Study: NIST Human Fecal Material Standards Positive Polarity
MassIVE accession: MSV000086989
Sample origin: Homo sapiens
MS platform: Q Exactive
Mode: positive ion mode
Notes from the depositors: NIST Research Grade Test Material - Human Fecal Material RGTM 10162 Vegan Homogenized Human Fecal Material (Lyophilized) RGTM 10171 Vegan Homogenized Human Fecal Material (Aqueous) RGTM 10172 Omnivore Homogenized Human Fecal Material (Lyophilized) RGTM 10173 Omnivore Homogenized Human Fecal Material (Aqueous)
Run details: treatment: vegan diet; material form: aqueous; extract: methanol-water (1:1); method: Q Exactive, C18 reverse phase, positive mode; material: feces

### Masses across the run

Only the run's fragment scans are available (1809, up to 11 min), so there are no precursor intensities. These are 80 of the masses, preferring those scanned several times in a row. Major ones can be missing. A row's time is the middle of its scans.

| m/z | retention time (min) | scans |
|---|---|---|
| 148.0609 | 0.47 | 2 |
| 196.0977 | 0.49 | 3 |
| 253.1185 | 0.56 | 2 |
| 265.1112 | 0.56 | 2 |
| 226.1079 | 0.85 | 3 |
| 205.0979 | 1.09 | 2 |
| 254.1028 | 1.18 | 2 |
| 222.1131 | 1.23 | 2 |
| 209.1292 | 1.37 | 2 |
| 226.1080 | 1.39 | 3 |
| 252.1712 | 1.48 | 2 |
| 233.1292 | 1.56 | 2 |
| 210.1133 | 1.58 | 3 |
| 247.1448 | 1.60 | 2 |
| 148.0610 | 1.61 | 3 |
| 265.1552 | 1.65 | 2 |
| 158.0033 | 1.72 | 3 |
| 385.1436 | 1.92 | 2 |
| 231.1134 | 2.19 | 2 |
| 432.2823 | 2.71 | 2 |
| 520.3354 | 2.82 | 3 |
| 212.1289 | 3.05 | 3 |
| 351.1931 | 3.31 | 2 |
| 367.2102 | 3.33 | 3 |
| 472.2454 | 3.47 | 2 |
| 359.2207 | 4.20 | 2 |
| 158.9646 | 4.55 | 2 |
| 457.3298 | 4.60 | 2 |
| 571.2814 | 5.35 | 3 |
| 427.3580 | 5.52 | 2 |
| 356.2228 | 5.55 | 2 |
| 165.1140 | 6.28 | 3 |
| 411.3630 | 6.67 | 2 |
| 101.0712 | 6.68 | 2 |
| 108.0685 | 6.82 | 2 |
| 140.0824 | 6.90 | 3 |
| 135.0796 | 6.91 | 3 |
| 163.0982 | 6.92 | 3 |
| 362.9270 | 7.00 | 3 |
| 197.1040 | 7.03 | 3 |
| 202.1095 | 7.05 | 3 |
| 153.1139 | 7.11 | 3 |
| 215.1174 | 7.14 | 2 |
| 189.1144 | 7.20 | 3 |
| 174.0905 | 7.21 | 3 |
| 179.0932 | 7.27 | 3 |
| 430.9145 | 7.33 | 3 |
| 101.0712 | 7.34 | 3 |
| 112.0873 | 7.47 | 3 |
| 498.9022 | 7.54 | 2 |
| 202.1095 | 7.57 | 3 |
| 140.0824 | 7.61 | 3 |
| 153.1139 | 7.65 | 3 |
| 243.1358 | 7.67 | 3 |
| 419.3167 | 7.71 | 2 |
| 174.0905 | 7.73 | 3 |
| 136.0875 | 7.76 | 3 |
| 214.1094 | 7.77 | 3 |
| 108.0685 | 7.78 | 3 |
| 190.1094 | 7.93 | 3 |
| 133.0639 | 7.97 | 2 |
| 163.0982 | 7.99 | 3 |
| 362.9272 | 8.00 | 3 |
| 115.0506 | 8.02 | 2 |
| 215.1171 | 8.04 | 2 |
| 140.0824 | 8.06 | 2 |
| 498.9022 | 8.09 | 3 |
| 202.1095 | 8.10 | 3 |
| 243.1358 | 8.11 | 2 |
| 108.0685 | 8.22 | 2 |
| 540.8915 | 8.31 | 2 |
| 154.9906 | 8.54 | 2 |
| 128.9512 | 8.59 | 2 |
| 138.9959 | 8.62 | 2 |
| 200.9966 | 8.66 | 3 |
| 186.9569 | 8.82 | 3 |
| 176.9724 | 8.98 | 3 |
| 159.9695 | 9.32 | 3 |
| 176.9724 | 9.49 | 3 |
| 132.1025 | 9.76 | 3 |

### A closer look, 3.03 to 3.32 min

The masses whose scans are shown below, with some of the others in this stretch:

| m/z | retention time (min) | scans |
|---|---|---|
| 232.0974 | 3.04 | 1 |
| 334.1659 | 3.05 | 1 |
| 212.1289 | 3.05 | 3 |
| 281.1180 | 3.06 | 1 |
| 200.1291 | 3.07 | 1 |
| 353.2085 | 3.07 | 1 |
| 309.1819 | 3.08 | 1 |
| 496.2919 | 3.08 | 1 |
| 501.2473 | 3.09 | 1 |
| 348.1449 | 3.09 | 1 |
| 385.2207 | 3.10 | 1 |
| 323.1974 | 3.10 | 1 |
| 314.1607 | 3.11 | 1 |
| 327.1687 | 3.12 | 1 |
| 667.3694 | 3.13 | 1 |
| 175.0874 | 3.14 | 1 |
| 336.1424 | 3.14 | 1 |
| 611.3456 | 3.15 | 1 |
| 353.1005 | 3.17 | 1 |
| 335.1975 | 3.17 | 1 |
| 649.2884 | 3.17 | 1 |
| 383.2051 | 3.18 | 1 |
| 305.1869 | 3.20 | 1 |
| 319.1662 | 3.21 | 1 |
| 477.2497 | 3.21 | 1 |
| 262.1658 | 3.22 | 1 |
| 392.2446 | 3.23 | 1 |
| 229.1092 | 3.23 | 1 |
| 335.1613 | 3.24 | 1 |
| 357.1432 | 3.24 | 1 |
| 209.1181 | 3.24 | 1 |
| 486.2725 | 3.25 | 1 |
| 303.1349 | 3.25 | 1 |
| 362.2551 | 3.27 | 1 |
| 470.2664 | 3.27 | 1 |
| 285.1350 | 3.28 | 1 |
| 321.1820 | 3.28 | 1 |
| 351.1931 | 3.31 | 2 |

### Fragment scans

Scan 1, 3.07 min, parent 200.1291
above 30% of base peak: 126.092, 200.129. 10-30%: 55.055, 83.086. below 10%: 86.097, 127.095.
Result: Ion C10H18NO3+, likely [M+H]+ of C10H17NO3; structure open. Estimated probability 0.96.
Peaks:
55.055: C4H7+
83.086: C6H11+
86.097: C5H12N+
126.092: C7H12NO+ (C3H6O2 lost)
200.129: C10H18NO3+ precursor

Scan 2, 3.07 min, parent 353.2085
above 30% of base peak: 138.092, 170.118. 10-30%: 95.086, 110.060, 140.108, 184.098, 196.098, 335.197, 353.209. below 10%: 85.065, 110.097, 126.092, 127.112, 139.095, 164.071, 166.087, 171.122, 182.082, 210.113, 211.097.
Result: Tentative composition C18H29N2O5+. A better scan would help confirm this. Estimated probability 0.80.
Peaks:
85.065: C5H9O+
95.086: C7H11+
110.060: C6H8NO+
110.097: C7H12N+
126.092: C7H12NO+
127.112: C8H15O+
138.092: C8H12NO+
140.108: C8H14NO+
164.071: C9H10NO2+
166.087: C9H12NO2+
170.118: C9H16NO2+
182.082: C9H12NO3+
184.098: C9H14NO3+
196.098: C10H14NO3+
210.113: C11H16NO3+
211.097: C11H15O4+
335.197: C18H27N2O4+ (H2O lost)
353.209: C18H29N2O5+ precursor

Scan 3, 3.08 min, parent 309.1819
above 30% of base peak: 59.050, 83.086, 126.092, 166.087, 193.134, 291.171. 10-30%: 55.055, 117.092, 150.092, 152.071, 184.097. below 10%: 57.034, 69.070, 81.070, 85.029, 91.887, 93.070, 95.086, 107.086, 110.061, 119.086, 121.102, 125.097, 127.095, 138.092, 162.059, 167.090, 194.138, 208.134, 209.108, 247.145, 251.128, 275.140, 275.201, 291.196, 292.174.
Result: Tentative composition C16H25N2O4+. Estimated probability 0.59.
Peaks:
55.055: C4H7+
57.034: C3H5O+
59.050: C3H7O+
69.070: C5H9+
81.070: C6H9+
83.086: C6H11+
85.029: C4H5O2+
93.070: C7H9+
95.086: C7H11+
107.086: C8H11+
110.061: C6H8NO+
117.092: C6H13O2+
119.086: C9H11+
121.102: C9H13+
125.097: C8H13O+
126.092: C7H12NO+
138.092: C8H12NO+
150.092: C9H12NO+
152.071: C8H10NO2+
166.087: C9H12NO2+
184.097: C9H14NO3+
193.134: C11H17N2O+
208.134: C12H18NO2+
209.108: C14H13N2+
247.145: C14H19N2O2+ (C2H6O2 lost)
251.128: C14H19O4+ (C2H6N2 lost)
275.140: C15H19N2O3+
291.171: C16H23N2O3+ (H2O lost)

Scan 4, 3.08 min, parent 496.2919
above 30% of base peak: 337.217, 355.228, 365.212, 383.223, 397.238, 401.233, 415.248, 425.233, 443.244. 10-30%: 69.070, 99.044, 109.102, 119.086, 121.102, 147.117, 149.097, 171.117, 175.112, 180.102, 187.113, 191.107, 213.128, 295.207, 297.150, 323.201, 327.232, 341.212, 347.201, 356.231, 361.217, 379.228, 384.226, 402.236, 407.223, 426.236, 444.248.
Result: Ion C26H42NO8+, likely [M+NH4]+ of C26H38O8; structure open. Estimated probability 0.98.
Possible structures for C26H38O8 [M+NH4]+ (probability):
C=C1CC2C(C)(CCC(=O)O)C(C(C)(C)O)CCC2(C)C2C(=O)OC(C)(C(=O)OC)C(=O)C12C: 0.11
C=C1CC2C(C)(CCC(=O)O)C(C(C)(C)O)CCC2(C)C2(C(=O)OC)C(=O)C(C)(O)C(=O)C12C: 0.06
something else: 0.83
Peaks:
69.070: C5H9+
99.044: C5H7O2+
109.102: C8H13+
119.086: C9H11+
121.102: C9H13+
147.117: C11H15+
149.097: C10H13O+
171.117: C13H15+
175.112: C12H15O+
180.102: C10H14NO2+
187.113: C13H15O+
191.107: C12H15O2+
213.128: C15H17O+
327.232: C22H31O2+
337.217: C23H29O2+
347.201: C24H27O2+
355.228: C23H31O3+
361.217: C25H29O2+
365.212: C24H29O3+
379.228: C25H31O3+
383.223: C24H31O4+
397.238: C25H33O4+
401.233: C24H33O5+
407.223: C26H31O4+
415.248: C25H35O5+
425.233: C26H33O5+
443.244: C26H35O6+ (2 H2O + NH3 lost)

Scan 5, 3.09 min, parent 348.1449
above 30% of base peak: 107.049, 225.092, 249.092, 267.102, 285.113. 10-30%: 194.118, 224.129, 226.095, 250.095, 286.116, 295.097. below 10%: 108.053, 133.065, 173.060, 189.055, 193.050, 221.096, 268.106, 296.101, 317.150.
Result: Ion C18H22NO6+, likely [M+NH4]+ of C18H18O6; structure open. Estimated probability 0.97.
Peaks:
107.049: C7H7O+
133.065: C9H9O+
173.060: C11H9O2+
189.055: C11H9O3+
193.050: C10H9O4+
194.118: C11H16NO2+
221.096: C16H13O+
224.129: C12H18NO3+
225.092: C15H13O2+
249.092: C17H13O2+
267.102: C17H15O3+
285.113: C17H17O4+ (CH5NO2 lost)
295.097: C18H15O4+ (2 H2O + NH3 lost)

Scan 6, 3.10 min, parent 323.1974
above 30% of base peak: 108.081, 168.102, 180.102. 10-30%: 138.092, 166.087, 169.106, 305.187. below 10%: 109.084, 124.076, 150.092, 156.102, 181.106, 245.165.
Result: Tentative composition C17H27N2O4+. Estimated probability 0.64.
Peaks:
108.081: C7H10N+
124.076: C7H10NO+
138.092: C8H12NO+
150.092: C9H12NO+
156.102: C8H14NO2+
166.087: C9H12NO2+
168.102: C9H14NO2+
180.102: C10H14NO2+
245.165: C15H21N2O+ (C2H6O3 lost)
305.187: C17H25N2O3+ (H2O lost)

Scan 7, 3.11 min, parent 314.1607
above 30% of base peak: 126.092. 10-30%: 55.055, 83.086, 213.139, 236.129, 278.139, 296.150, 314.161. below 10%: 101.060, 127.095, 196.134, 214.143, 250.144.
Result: Ion formula C15H24NO6+; adduct and structure open. Estimated probability 0.97.
Peaks:
55.055: C4H7+
83.086: C6H11+
101.060: C5H9O2+
126.092: C7H12NO+
196.134: C11H18NO2+
236.129: C13H18NO3+ (C2H6O3 lost)
250.144: C14H20NO3+ (CH2O2 + H2O lost)
278.139: C15H20NO4+ (2 H2O lost)
296.150: C15H22NO5+ (H2O lost)
314.161: C15H24NO6+ precursor

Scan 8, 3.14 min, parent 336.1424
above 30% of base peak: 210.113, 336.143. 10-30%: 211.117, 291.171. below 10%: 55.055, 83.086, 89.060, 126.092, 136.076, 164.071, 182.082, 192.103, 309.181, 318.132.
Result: Ion formula C15H23NNaO6+; adduct and structure open. Another ion of the same compound would help confirm this. Estimated probability 0.93.
Peaks:
55.055: C4H7+
83.086: C6H11+
89.060: C4H9O2+
126.092: C7H12NO+
136.076: C8H10NO+
164.071: C9H10NO2+
182.082: C9H12NO3+
192.103: C11H14NO2+
210.113: C11H16NO3+
318.132: C15H21NNaO5+ (H2O lost)
336.143: C15H23NNaO6+ precursor

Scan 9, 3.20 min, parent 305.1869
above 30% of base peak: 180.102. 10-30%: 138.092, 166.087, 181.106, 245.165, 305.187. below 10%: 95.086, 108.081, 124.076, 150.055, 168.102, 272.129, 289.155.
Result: Ion formula C17H25N2O3+; adduct and structure open. Estimated probability 0.98.
Peaks:
95.086: C7H11+
108.081: C7H10N+
124.076: C7H10NO+
138.092: C8H12NO+
150.055: C8H8NO2+
166.087: C9H12NO2+
168.102: C9H14NO2+
180.102: C10H14NO2+
245.165: C15H21N2O+ (C2H4O2 lost)
289.155: C16H21N2O3+ (CH4 lost)
305.187: C17H25N2O3+ precursor

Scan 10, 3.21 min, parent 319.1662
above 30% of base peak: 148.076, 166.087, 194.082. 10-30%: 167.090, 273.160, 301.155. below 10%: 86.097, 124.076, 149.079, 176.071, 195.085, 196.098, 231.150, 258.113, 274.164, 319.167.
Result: Ion formula C17H23N2O4+; adduct and structure open. Estimated probability 0.99.
Peaks:
86.097: C5H12N+
124.076: C7H10NO+
148.076: C9H10NO+
166.087: C9H12NO2+
176.071: C10H10NO2+
194.082: C10H12NO3+
196.098: C10H14NO3+
231.150: C14H19N2O+ (C3H4O3 lost)
258.113: C15H16NO3+ (C2H7NO lost)
273.160: C16H21N2O2+ (CH2O2 lost)
301.155: C17H21N2O3+ (H2O lost)
319.167: C17H23N2O4+ precursor

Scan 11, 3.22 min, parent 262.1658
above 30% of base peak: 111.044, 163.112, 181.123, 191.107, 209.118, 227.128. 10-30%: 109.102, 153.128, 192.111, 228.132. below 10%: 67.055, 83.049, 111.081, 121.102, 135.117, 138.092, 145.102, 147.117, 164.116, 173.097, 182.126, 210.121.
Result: Ion C12H24NO5+, likely [M+NH4]+ of C12H20O5; structure open. Estimated probability 0.99.
Peaks:
67.055: C5H7+
83.049: C5H7O+
109.102: C8H13+
111.044: C6H7O2+
111.081: C7H11O+
121.102: C9H13+
135.117: C10H15+
145.102: C11H13+
147.117: C11H15+
153.128: C10H17O+
163.112: C11H15O+
173.097: C12H13O+
181.123: C11H17O2+
191.107: C12H15O2+
209.118: C12H17O3+ (2 H2O + NH3 lost)
227.128: C12H19O4+ (H2O + NH3 lost)

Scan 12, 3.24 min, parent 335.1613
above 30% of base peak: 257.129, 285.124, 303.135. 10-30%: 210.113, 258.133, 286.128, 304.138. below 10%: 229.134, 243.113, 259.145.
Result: Ion C17H23N2O5+, likely [M+H]+ of C17H22N2O5; structure open. Estimated probability 0.99.
Peaks:
210.113: C11H16NO3+
229.134: C14H17N2O+
243.113: C14H15N2O2+ (C3H8O3 lost)
257.129: C15H17N2O2+ (C2H6O3 lost)
259.145: C15H19N2O2+ (C2H4O3 lost)
285.124: C16H17N2O3+
303.135: C16H19N2O4+ (CH4O lost)

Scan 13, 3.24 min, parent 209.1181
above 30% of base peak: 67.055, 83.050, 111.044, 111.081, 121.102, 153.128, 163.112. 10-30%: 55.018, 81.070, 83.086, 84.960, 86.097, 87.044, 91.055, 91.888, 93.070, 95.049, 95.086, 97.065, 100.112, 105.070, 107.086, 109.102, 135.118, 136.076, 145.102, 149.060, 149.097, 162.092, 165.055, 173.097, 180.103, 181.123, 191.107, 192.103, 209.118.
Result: Elutes with scan 11, and together they fit one molecule, C12H20O5, as [M+NH4]+ there and [M+H-2H2O]+ here. That would make the ion C12H17O3+.
Peaks:
55.018: C3H3O+
67.055: C5H7+
81.070: C6H9+
83.050: C5H7O+
83.086: C6H11+
87.044: C4H7O2+
91.055: C7H7+
93.070: C7H9+
95.049: C6H7O+
95.086: C7H11+
97.065: C6H9O+
105.070: C8H9+
107.086: C8H11+
109.102: C8H13+
111.044: C6H7O2+ (C6H10O lost)
111.081: C7H11O+ (C5H6O2 lost)
121.102: C9H13+ (C3H4O3 lost)
135.118: C10H15+ (C2H2O3 lost)
145.102: C11H13+ (CH2O2 + H2O lost)
149.060: C9H9O2+ (C3H8O lost)
149.097: C10H13O+ (C2H4O2 lost)
153.128: C10H17O+ (C2O2 lost)
163.112: C11H15O+ (CH2O2 lost)
165.055: C9H9O3+ (C3H8 lost)
173.097: C12H13O+ (2 H2O lost)
181.123: C11H17O2+ (CO lost)
191.107: C12H15O2+ (H2O lost)
209.118: C12H17O3+ precursor

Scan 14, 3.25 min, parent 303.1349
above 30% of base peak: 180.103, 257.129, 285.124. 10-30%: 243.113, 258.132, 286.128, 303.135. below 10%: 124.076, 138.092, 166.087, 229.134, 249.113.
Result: Ion formula C16H19N2O4+; adduct and structure open. Estimated probability 0.99.
Peaks:
124.076: C7H10NO+
138.092: C8H12NO+
166.087: C9H12NO2+
180.103: C10H14NO2+
229.134: C14H17N2O+ (C2H2O3 lost)
243.113: C14H15N2O2+ (C2H4O2 lost)
249.113: C14H17O4+ (C2H2N2 lost)
257.129: C15H17N2O2+ (CH2O2 lost)
285.124: C16H17N2O3+ (H2O lost)
303.135: C16H19N2O4+ precursor

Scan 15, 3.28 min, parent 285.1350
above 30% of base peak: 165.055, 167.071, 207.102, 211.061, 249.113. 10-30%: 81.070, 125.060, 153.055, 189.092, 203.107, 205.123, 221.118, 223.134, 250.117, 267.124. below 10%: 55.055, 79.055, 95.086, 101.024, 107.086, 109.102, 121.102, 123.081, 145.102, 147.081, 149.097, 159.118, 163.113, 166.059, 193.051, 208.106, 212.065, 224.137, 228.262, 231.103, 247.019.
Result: Ion C14H21O6+, likely [M+H]+ of C14H20O6; structure open. Estimated probability 0.95.
Possible structures for C14H20O6 [M+H]+ (probability):
Cc1c(CCCC(C)O)oc(CCC(=O)O)c1C(=O)O: 0.21
something else: 0.79
Peaks:
55.055: C4H7+
79.055: C6H7+
81.070: C6H9+
95.086: C7H11+
101.024: C4H5O3+
107.086: C8H11+
109.102: C8H13+
121.102: C9H13+
123.081: C8H11O+
125.060: C7H9O2+
145.102: C11H13+
147.081: C10H11O+
149.097: C10H13O+
153.055: C8H9O3+
159.118: C12H15+
163.113: C11H15O+
165.055: C9H9O3+
167.071: C9H11O3+
189.092: C12H13O2+
203.107: C13H15O2+
205.123: C13H17O2+ (CH4O4 lost)
207.102: C12H15O3+ (C2H6O3 lost)
211.061: C10H11O5+ (C4H10O lost)
221.118: C13H17O3+ (CH2O2 + H2O lost)
223.134: C13H19O3+ (CH2O3 lost)
231.103: C14H15O3+ (3 H2O lost)
249.113: C14H17O4+ (2 H2O lost)
267.124: C14H19O5+ (H2O lost)

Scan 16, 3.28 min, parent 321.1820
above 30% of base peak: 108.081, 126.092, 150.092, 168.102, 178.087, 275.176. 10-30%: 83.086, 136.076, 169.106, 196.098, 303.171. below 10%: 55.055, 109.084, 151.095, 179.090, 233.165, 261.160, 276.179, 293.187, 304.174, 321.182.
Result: Ion formula C17H25N2O4+; adduct and structure open. Estimated probability 1.00.
Peaks:
55.055: C4H7+
83.086: C6H11+
108.081: C7H10N+
126.092: C7H12NO+
136.076: C8H10NO+
150.092: C9H12NO+
168.102: C9H14NO2+
178.087: C10H12NO2+
196.098: C10H14NO3+
233.165: C14H21N2O+ (C3H4O3 lost)
261.160: C15H21N2O2+ (C2H4O2 lost)
275.176: C16H23N2O2+ (CH2O2 lost)
293.187: C16H25N2O3+ (CO lost)
303.171: C17H23N2O3+ (H2O lost)
321.182: C17H25N2O4+ precursor

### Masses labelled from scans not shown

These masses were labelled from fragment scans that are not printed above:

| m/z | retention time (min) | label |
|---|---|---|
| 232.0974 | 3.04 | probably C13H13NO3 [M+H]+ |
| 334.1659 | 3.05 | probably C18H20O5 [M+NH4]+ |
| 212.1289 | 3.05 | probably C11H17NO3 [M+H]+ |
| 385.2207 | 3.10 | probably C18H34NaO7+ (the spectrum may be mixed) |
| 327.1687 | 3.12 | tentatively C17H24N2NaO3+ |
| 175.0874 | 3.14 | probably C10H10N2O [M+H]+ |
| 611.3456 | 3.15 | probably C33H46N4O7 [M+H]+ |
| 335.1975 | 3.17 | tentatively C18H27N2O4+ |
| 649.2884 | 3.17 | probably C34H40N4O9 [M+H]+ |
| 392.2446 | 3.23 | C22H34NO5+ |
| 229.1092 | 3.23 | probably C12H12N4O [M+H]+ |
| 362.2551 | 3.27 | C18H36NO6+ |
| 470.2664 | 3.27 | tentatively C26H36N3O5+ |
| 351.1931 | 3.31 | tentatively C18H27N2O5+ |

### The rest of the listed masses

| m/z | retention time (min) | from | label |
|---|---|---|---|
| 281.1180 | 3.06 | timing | probably [M+H-2H2O]+ of the molecule that gives 334.1659 (C18H20O5) |
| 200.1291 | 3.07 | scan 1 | probably C10H17NO3 [M+H]+ |
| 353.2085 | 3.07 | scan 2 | tentatively C18H29N2O5+ |
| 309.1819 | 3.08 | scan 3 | tentatively C16H25N2O4+ |
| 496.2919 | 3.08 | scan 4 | probably C26H38O8 [M+NH4]+ |
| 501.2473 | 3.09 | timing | probably [M+Na]+ of the molecule that gives 496.2919 (C26H38O8) |
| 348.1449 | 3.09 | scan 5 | probably C18H18O6 [M+NH4]+ |
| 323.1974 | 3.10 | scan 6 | tentatively C17H27N2O4+ |
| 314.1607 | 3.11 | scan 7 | C15H24NO6+ |
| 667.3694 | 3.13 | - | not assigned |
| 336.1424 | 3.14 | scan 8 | probably C15H23NNaO6+ |
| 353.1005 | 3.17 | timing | probably [M+Na]+ of the molecule that gives 348.1449 (C18H18O6) |
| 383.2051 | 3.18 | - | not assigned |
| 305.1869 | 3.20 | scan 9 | C17H25N2O3+ |
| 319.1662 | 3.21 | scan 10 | C17H23N2O4+ |
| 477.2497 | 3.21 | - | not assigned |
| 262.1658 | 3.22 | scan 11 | probably C12H20O5 [M+NH4]+ |
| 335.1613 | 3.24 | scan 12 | probably C17H22N2O5 [M+H]+ |
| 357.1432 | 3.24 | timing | probably [M+Na]+ of the molecule that gives 335.1613 (C17H22N2O5) |
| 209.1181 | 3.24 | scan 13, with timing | probably [M+H-2H2O]+ of the molecule that gives 262.1658 (C12H20O5) |
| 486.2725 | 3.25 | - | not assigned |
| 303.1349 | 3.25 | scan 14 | C16H19N2O4+ |
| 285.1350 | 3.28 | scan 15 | probably C14H20O6 [M+H]+ |
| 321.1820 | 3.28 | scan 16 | C17H25N2O4+ |

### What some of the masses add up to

- At 3.05 min, 2 masses probably come from one molecule, C18H20O5: 334.1659 [M+NH4]+ and 281.1180 [M+H-2H2O]+.
- At 3.08 min, 2 masses probably come from one molecule, C26H38O8: 496.2919 [M+NH4]+ and 501.2473 [M+Na]+.
- At 3.09 min, 2 masses probably come from one molecule, C18H18O6: 348.1449 [M+NH4]+ and 353.1005 [M+Na]+.
- At 3.22 min, 2 masses probably come from one molecule, C12H20O5: 262.1658 [M+NH4]+ and 209.1181 [M+H-2H2O]+.
- At 3.24 min, 2 masses probably come from one molecule, C17H22N2O5: 335.1613 [M+H]+ and 357.1432 [M+Na]+.